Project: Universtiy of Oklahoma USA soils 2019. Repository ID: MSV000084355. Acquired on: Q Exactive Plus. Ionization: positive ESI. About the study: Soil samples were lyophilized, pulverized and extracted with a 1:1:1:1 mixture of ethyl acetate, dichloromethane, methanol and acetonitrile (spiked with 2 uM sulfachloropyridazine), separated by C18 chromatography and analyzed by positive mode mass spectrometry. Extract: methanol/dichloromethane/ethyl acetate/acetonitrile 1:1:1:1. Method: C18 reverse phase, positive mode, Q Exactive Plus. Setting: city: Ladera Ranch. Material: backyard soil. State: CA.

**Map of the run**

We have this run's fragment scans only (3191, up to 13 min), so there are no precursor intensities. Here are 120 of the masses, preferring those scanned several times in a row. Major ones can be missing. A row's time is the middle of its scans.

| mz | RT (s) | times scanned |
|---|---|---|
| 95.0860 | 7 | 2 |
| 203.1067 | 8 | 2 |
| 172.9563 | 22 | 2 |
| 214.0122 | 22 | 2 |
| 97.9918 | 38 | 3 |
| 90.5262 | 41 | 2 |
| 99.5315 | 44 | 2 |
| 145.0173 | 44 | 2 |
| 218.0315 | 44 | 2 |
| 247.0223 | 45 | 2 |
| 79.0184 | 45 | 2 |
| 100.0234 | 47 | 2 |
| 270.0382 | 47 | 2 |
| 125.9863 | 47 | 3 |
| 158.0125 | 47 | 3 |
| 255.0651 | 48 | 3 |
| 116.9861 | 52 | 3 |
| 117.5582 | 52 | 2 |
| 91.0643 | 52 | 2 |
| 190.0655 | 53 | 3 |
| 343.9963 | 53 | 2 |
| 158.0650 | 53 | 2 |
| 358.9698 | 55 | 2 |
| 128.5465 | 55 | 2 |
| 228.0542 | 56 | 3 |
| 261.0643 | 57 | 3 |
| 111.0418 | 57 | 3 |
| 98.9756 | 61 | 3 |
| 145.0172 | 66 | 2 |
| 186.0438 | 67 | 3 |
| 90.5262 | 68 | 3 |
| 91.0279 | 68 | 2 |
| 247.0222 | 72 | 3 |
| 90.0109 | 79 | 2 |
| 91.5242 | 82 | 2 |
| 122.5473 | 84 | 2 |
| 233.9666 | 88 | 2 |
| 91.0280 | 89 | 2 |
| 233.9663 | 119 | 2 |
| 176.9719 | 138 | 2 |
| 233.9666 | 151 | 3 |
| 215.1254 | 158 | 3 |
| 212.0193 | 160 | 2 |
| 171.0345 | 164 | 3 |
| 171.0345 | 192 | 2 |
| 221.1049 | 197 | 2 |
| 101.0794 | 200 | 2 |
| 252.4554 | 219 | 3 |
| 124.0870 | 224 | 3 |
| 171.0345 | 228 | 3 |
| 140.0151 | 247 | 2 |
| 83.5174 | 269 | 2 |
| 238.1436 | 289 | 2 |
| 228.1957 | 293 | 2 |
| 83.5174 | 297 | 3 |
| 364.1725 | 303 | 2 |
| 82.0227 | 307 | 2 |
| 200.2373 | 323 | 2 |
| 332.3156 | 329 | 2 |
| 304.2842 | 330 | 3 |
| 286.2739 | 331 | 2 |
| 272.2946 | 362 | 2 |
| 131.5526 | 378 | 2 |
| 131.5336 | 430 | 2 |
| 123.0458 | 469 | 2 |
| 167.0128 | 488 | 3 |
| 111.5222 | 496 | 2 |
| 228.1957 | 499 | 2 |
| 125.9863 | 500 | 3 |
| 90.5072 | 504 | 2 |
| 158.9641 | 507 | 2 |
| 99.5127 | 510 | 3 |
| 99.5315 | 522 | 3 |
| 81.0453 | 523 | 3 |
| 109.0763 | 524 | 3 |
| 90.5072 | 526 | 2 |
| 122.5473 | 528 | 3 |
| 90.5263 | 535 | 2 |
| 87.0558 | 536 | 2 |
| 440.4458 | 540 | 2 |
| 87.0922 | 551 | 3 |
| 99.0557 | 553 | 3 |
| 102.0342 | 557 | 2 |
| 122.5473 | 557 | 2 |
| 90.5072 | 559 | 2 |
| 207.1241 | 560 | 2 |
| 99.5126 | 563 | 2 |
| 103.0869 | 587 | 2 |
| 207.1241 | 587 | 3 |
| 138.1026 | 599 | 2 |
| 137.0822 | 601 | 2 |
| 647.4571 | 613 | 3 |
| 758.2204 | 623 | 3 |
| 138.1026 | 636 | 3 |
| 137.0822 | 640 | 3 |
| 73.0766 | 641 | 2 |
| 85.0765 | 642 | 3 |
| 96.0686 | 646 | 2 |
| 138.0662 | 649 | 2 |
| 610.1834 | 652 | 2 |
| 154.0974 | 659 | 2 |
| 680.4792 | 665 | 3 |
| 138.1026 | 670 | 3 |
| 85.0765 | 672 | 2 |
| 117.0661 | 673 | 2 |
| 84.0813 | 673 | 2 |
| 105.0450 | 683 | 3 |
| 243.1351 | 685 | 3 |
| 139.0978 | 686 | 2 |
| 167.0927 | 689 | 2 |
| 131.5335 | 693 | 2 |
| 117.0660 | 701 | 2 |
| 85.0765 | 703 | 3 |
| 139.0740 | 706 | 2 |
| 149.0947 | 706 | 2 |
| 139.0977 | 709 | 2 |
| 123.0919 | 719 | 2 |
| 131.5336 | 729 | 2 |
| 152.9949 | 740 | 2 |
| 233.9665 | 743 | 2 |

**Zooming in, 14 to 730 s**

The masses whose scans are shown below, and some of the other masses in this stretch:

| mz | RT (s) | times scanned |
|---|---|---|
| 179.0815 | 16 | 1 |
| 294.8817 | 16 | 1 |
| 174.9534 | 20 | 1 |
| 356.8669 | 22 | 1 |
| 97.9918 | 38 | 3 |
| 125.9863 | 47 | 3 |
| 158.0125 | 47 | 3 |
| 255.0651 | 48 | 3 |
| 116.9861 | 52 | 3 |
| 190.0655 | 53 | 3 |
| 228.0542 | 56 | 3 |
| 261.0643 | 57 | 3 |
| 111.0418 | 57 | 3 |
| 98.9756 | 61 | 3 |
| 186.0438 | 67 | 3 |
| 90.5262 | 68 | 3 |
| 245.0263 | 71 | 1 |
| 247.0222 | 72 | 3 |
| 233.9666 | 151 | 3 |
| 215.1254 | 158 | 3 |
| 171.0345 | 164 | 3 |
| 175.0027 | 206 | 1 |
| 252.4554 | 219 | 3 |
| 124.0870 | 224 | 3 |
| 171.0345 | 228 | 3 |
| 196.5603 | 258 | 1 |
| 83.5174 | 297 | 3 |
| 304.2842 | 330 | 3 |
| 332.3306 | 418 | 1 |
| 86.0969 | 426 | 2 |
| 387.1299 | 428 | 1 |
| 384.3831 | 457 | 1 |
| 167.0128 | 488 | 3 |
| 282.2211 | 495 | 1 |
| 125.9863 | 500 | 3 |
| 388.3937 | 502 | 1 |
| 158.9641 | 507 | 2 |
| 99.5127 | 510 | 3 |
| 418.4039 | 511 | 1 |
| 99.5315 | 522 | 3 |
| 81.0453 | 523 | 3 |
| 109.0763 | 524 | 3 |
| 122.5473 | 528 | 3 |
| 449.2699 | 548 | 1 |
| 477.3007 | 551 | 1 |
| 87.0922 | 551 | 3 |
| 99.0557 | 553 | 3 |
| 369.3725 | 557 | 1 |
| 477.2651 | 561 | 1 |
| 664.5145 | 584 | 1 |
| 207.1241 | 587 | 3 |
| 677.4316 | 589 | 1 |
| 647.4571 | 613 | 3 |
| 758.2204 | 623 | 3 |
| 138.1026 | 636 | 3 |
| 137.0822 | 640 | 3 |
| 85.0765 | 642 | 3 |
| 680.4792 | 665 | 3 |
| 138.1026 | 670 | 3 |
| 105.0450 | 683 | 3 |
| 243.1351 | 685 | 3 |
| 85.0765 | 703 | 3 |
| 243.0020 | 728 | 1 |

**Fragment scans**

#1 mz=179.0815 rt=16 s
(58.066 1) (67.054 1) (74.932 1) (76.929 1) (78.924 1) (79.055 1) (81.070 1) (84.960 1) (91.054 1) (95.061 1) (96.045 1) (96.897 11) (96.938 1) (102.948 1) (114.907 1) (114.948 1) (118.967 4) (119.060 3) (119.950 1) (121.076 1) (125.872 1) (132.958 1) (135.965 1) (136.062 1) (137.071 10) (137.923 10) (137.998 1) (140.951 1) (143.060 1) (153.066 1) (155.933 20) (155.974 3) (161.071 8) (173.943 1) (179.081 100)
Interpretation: Ion formula probably C9H11N2O2+.

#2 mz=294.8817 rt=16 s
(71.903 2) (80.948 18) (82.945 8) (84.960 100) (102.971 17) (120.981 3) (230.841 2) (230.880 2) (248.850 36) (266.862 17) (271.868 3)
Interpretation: Likely inorganic or metal-containing ion.

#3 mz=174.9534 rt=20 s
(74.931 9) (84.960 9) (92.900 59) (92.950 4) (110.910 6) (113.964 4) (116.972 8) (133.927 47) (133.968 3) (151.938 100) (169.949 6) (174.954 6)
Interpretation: Likely inorganic or metal-containing ion.

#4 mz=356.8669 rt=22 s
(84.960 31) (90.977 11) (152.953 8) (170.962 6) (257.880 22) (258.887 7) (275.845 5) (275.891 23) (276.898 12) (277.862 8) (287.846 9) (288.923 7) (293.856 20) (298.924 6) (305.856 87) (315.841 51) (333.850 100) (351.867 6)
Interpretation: Likely inorganic or metal-containing ion.

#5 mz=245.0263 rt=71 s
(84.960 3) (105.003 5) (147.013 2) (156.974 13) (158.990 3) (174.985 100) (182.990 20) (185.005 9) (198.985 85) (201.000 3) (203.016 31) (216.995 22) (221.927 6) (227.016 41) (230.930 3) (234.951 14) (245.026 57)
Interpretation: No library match. Formula candidates: C13H9O3S+, score 0.55; C5H13N2O5S2+, score 0.11. Top candidate: [M+H]+ of C13H8O3S. Assuming C13H9O3S+: assigned ions: 227.016 C13H7O2S+, 203.016 C11H7O2S+. Neutral losses: H2O to 227.016, C2H4 to 216.995, C2H2O to 203.016, C2H6O to 198.985.

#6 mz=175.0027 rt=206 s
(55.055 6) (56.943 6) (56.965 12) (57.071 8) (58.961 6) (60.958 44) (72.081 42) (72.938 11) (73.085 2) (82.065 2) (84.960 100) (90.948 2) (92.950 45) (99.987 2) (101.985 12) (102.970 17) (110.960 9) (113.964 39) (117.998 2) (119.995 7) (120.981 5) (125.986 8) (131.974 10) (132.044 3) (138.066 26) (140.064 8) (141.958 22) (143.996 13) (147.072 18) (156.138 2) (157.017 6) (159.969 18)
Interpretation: Likely inorganic or metal-containing ion.

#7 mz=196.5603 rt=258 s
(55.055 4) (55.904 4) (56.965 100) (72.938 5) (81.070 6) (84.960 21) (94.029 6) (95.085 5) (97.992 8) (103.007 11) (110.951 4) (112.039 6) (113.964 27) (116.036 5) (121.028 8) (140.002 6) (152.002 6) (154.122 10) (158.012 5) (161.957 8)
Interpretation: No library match. No confident formula.

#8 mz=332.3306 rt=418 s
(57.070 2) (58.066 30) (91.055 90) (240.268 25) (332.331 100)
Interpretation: The ion is C23H42N+.
Assigned peaks:
332.331 = precursor
240.268 = C16H34N+ (C7H8 lost)
91.055 = C7H7+
58.066 = C3H8N+

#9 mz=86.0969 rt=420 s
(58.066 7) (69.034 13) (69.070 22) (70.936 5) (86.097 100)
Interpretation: The ion is C5H12N+. May be an in-source fragment.
Assigned peaks:
86.097 = precursor
69.070 = C5H9+ (NH3 lost)
58.066 = C3H8N+ (C2H4 lost)

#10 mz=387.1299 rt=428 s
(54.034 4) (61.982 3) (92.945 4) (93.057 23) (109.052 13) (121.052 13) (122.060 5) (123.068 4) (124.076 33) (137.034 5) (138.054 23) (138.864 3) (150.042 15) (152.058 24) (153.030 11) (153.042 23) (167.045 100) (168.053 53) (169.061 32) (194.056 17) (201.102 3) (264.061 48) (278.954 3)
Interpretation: C18H19N4O6+; most likely C18H18N4O6 as [M+H]+. No structure assigned.
Possible structures for C18H18N4O6 [M+H]+ (probability):
49% COc1cc([N+](=O)[O-])ccc1N=NC(C(C)=O)C(=O)Nc1ccccc1OC
18% COc1ccc(N=NC(C(C)=O)C(=O)Nc2ccccc2OC)c([N+](=O)[O-])c1
33% none of these
Assigned peaks:
264.061 = C11H10N3O5+ (C7H9NO lost)
194.056 = C8H8N3O3+ (C10H11NO3 lost)
169.061 = C7H9N2O3+
168.053 = C7H8N2O3+•
167.045 = C7H7N2O3+
153.042 = C5H5N4O2+
153.030 = C6H5N2O3+
152.058 = C7H8N2O2+•
150.042 = C7H6N2O2+•
138.054 = C7H8NO2+
137.034 = C6H5N2O2+
124.076 = C7H10NO+
122.060 = C7H8NO+
121.052 = C7H7NO+•
109.052 = C6H7NO+•
93.057 = C6H7N+•
54.034 = C3H4N+

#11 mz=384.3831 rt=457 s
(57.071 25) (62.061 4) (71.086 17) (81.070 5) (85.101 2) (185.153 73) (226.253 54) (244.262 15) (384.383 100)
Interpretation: C24H50NO2+; most likely C24H49NO2 as [M+H]+. No structure assigned.
Possible structures for C24H49NO2 [M+H]+ (probability):
13% CCCCCCCCCCCCCNCCOC(=O)CCCCCCCC (in silico)
87% none of these
Assigned peaks:
384.383 = precursor
226.253 = C15H32N+ (C9H18O2 lost)
185.153 = C11H21O2+ (C13H29N lost)
81.070 = C6H9+
71.086 = C5H11+
62.061 = C2H8NO+
57.071 = C4H9+

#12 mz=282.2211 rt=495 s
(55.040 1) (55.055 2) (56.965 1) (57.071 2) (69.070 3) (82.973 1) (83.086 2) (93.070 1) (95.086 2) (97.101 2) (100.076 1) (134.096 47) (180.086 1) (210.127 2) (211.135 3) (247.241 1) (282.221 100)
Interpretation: [M+H]+ of C20H27N; best candidate, uncertain: N-phenyl-4-(2,4,4-trimethylpentan-2-yl)aniline, CC(C)(C)CC(C)(C)c1ccc(Nc2ccccc2)cc1.
Possible structures for C20H27N [M+H]+ (probability):
54% N-phenyl-4-(2,4,4-trimethylpentan-2-yl)aniline, CC(C)(C)CC(C)(C)c1ccc(Nc2ccccc2)cc1
10% DBDPA, CC(C)(C)c1ccc(Nc2ccc(C(C)(C)C)cc2)cc1
6% 4-(2-methylheptan-2-yl)-N-phenylaniline, CCCCCC(C)(C)c1ccc(Nc2ccccc2)cc1
30% none of these
Assigned peaks:
282.221 = precursor
210.127 = C15H16N+ (C5H12 lost)
134.096 = C9H12N+ (C11H16 lost)
97.101 = C7H13+ (C13H15N lost)
95.086 = C7H11+ (C13H17N lost)
83.086 = C6H11+ (C14H17N lost)
69.070 = C5H9+
57.071 = C4H9+

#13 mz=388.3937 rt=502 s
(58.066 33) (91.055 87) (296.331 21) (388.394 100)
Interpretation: The ion is C27H50N+. Likely class: Benzene and substituted derivatives.
Assigned peaks:
388.394 = precursor
296.331 = C20H42N+ (C7H8 lost)
91.055 = C7H7+
58.066 = C3H8N+

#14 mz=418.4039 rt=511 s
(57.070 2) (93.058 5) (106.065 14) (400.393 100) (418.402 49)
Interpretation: Ion formula probably C28H52NO+.
Possible structures for C28H51NO [M+H]+ (probability):
12% 2-[methyl(octadecyl)amino]-1-phenylpropan-1-ol, CCCCCCCCCCCCCCCCCCN(C)C(C)C(O)c1ccccc1
88% none of these
Assigned peaks:
418.402 = precursor
400.393 = C28H50N+ (H2O lost)
106.065 = C7H8N+

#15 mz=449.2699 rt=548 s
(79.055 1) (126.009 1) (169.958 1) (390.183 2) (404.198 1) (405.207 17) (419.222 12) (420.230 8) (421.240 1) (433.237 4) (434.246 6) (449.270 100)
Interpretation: C30H33N4+; most likely C30H32N4 as [M+H]+. No structure assigned. Likely class: Tetrapyrroles and derivatives.
Assigned peaks:
449.270 = precursor
434.246 = C29H30N4+•
421.240 = C28H29N4+ (C2H4 lost)
420.230 = C28H28N4+•
419.222 = C28H27N4+ (C2H6 lost)
405.207 = C27H25N4+ (C3H8 lost)

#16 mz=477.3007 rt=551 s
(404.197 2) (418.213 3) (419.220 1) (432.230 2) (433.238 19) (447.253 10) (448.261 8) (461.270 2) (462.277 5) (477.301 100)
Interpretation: C32H37N4+; most likely C32H36N4 as [M+H]+. No structure assigned. Likely class: Tetrapyrroles and derivatives.
Possible structures for C32H36N4 [M+H]+ (probability):
12% CCC1=C(C)c2cc3[nH]c(cc4[nH]c(cc5nc6c(c1n2)CCC6=C5C)c(CC)c4C)c(CC)c3C
10% 2,7,12,18-tetraethyl-3,8,13,17-tetramethylporphyrin, CCC1=C(C)C2=NC1=CC1=NC(=CC3=NC(=CC4=NC(=C2)C(C)=C4CC)C(CC)=C3C)C(CC)=C1C
4% 2,7,12,17-tetraethyl-3,8,13,18-tetramethylporphyrin, CCC1=C(C)C2=CC3=NC(=CC4=NC(=CC5=NC(=CC1=N2)C(C)=C5CC)C(C)=C4CC)C(C)=C3CC
3% CCC1=C(C)c2cc3nc(cc4[nH]c(c(CC)c4C)c4c5[nH]c(cc1n2)c(C)c5CCC4)C(C)=C3C
71% none of these
Assigned peaks:
477.301 = precursor
462.277 = C31H34N4+•
461.270 = C31H33N4+ (CH4 lost)
448.261 = C30H32N4+•
447.253 = C30H31N4+ (C2H6 lost)
433.238 = C29H29N4+ (C3H8 lost)

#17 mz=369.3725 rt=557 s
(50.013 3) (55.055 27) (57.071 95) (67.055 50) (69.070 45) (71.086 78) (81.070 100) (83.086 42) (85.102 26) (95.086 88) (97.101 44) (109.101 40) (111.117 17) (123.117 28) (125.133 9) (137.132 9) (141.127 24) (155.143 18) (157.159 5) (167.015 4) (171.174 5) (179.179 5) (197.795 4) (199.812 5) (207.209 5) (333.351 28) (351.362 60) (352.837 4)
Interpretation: C24H49O2+; most likely C24H48O2 as [M+H]+. No structure assigned. Likely class: Fatty Acyls.
Assigned peaks:
351.362 = C24H47O+ (H2O lost)
333.351 = C24H45+ (2 H2O lost)
179.179 = C13H23+
171.174 = C11H23O+ (C13H26O lost)
157.159 = C10H21O+
155.143 = C10H19O+
141.127 = C9H17O+
137.132 = C10H17+
125.133 = C9H17+
123.117 = C9H15+
111.117 = C8H15+
109.101 = C8H13+
97.101 = C7H13+
95.086 = C7H11+
85.102 = C6H13+
83.086 = C6H11+
81.070 = C6H9+
71.086 = C5H11+
69.070 = C5H9+
67.055 = C5H7+
57.071 = C4H9+
55.055 = C4H7+

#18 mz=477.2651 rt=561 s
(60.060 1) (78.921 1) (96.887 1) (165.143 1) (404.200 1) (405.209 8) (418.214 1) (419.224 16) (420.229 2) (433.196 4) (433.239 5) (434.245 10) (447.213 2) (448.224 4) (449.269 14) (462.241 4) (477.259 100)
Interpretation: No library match. Formula candidates: C30H37O5+, score 0.34. Neutral losses: CO to 449.269.

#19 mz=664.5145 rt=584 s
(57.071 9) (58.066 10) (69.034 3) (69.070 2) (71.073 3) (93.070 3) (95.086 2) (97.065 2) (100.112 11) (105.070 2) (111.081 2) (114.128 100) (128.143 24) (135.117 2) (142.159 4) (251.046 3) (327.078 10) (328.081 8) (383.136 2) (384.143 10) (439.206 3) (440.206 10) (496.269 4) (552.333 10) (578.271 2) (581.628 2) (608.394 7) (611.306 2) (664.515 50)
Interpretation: Ion formula probably C39H70NO7+.
Assigned peaks:
664.515 = precursor
142.159 = C9H20N+
128.143 = C8H18N+
114.128 = C7H16N+
100.112 = C6H14N+
58.066 = C3H8N+
57.071 = C4H9+

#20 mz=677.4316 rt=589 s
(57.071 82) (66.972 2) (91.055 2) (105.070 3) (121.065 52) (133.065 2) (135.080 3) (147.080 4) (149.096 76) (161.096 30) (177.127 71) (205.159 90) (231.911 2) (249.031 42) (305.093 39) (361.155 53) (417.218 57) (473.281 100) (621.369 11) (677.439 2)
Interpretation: C42H62O5P+; most likely C42H61O5P as [M+H]+. No structure assigned.
Possible structures for C42H61O5P [M+H]+ (probability):
18% Cc1cc(CCCOP2(=O)Oc3c(cc(C(C)(C)C)cc3C(C)(C)C)-c3cc(C(C)(C)C)cc(C(C)(C)C)c3O2)cc(C(C)(C)C)c1O
82% none of these
Assigned peaks:
677.439 = precursor
621.369 = C38H54O5P+ (C4H8 lost)
473.281 = C28H42O4P+
417.218 = C24H34O4P+
361.155 = C20H26O4P+
305.093 = C16H18O4P+
249.031 = C12H10O4P+
205.159 = C14H21O+
177.127 = C12H17O+
161.096 = C11H13O+
149.096 = C10H13O+
121.065 = C8H9O+
57.071 = C4H9+

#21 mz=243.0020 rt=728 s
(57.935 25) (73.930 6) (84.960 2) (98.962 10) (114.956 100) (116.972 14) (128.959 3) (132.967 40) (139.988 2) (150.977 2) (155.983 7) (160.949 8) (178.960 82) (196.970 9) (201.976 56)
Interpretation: Likely inorganic or metal-containing ion.

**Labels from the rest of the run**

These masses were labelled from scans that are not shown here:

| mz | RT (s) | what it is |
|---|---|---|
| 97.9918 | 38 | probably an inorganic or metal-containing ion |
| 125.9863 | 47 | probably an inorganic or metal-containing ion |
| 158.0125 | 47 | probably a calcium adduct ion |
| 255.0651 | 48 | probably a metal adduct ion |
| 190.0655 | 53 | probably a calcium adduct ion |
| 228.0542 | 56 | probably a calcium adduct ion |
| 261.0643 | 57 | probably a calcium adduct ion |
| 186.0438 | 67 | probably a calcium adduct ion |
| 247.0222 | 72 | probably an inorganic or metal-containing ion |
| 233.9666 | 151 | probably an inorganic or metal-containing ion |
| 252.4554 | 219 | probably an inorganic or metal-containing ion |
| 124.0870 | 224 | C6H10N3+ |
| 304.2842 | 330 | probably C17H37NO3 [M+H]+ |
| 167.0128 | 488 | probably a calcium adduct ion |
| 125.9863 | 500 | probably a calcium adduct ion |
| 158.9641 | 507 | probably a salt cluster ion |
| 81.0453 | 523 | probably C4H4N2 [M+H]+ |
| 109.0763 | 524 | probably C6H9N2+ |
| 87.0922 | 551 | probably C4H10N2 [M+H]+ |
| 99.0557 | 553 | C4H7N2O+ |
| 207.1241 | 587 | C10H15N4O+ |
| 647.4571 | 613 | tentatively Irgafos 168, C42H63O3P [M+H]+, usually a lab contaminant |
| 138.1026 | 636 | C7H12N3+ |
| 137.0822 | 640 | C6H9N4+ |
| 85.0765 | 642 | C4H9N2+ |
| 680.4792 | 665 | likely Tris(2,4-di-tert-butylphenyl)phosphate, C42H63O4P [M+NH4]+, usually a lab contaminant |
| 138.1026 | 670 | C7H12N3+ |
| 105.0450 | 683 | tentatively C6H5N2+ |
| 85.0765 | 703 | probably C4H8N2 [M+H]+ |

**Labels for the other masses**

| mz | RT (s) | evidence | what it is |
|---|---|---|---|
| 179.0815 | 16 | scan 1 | tentatively C9H11N2O2+ |
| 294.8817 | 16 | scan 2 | probably an inorganic or metal-containing ion |
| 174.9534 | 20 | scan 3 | probably an inorganic or metal-containing ion |
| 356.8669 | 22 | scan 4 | probably an inorganic or metal-containing ion |
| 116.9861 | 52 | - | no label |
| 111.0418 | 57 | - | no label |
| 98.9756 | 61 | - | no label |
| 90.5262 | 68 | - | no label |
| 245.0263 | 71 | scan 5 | no label |
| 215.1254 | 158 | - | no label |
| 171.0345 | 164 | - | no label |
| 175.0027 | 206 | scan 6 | probably an inorganic or metal-containing ion |
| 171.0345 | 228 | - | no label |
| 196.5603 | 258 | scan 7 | no label |
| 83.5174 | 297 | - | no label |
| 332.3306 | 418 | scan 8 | C23H42N+ |
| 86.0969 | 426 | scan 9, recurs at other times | C5H12N+ (perhaps background, or a peak's tail) |
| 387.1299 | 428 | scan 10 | probably C18H18N4O6 [M+H]+ |
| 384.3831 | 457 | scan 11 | probably C24H49NO2 [M+H]+ |
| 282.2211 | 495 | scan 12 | tentatively N-phenyl-4-(2,4,4-trimethylpentan-2-yl)aniline, C20H27N [M+H]+, usually a lab contaminant |
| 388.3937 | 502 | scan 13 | C27H50N+ |
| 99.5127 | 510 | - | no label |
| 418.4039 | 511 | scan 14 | tentatively C28H52NO+ |
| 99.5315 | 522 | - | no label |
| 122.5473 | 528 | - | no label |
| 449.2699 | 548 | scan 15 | probably C30H32N4 [M+H]+ |
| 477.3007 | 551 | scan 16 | probably C32H36N4 [M+H]+ |
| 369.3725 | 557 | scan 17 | probably C24H48O2 [M+H]+ |
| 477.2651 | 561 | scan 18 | no label |
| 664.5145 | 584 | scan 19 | tentatively C39H70NO7+ |
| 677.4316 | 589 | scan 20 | probably C42H61O5P [M+H]+ |
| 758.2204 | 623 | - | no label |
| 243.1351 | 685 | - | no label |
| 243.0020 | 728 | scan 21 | probably an inorganic or metal-containing ion |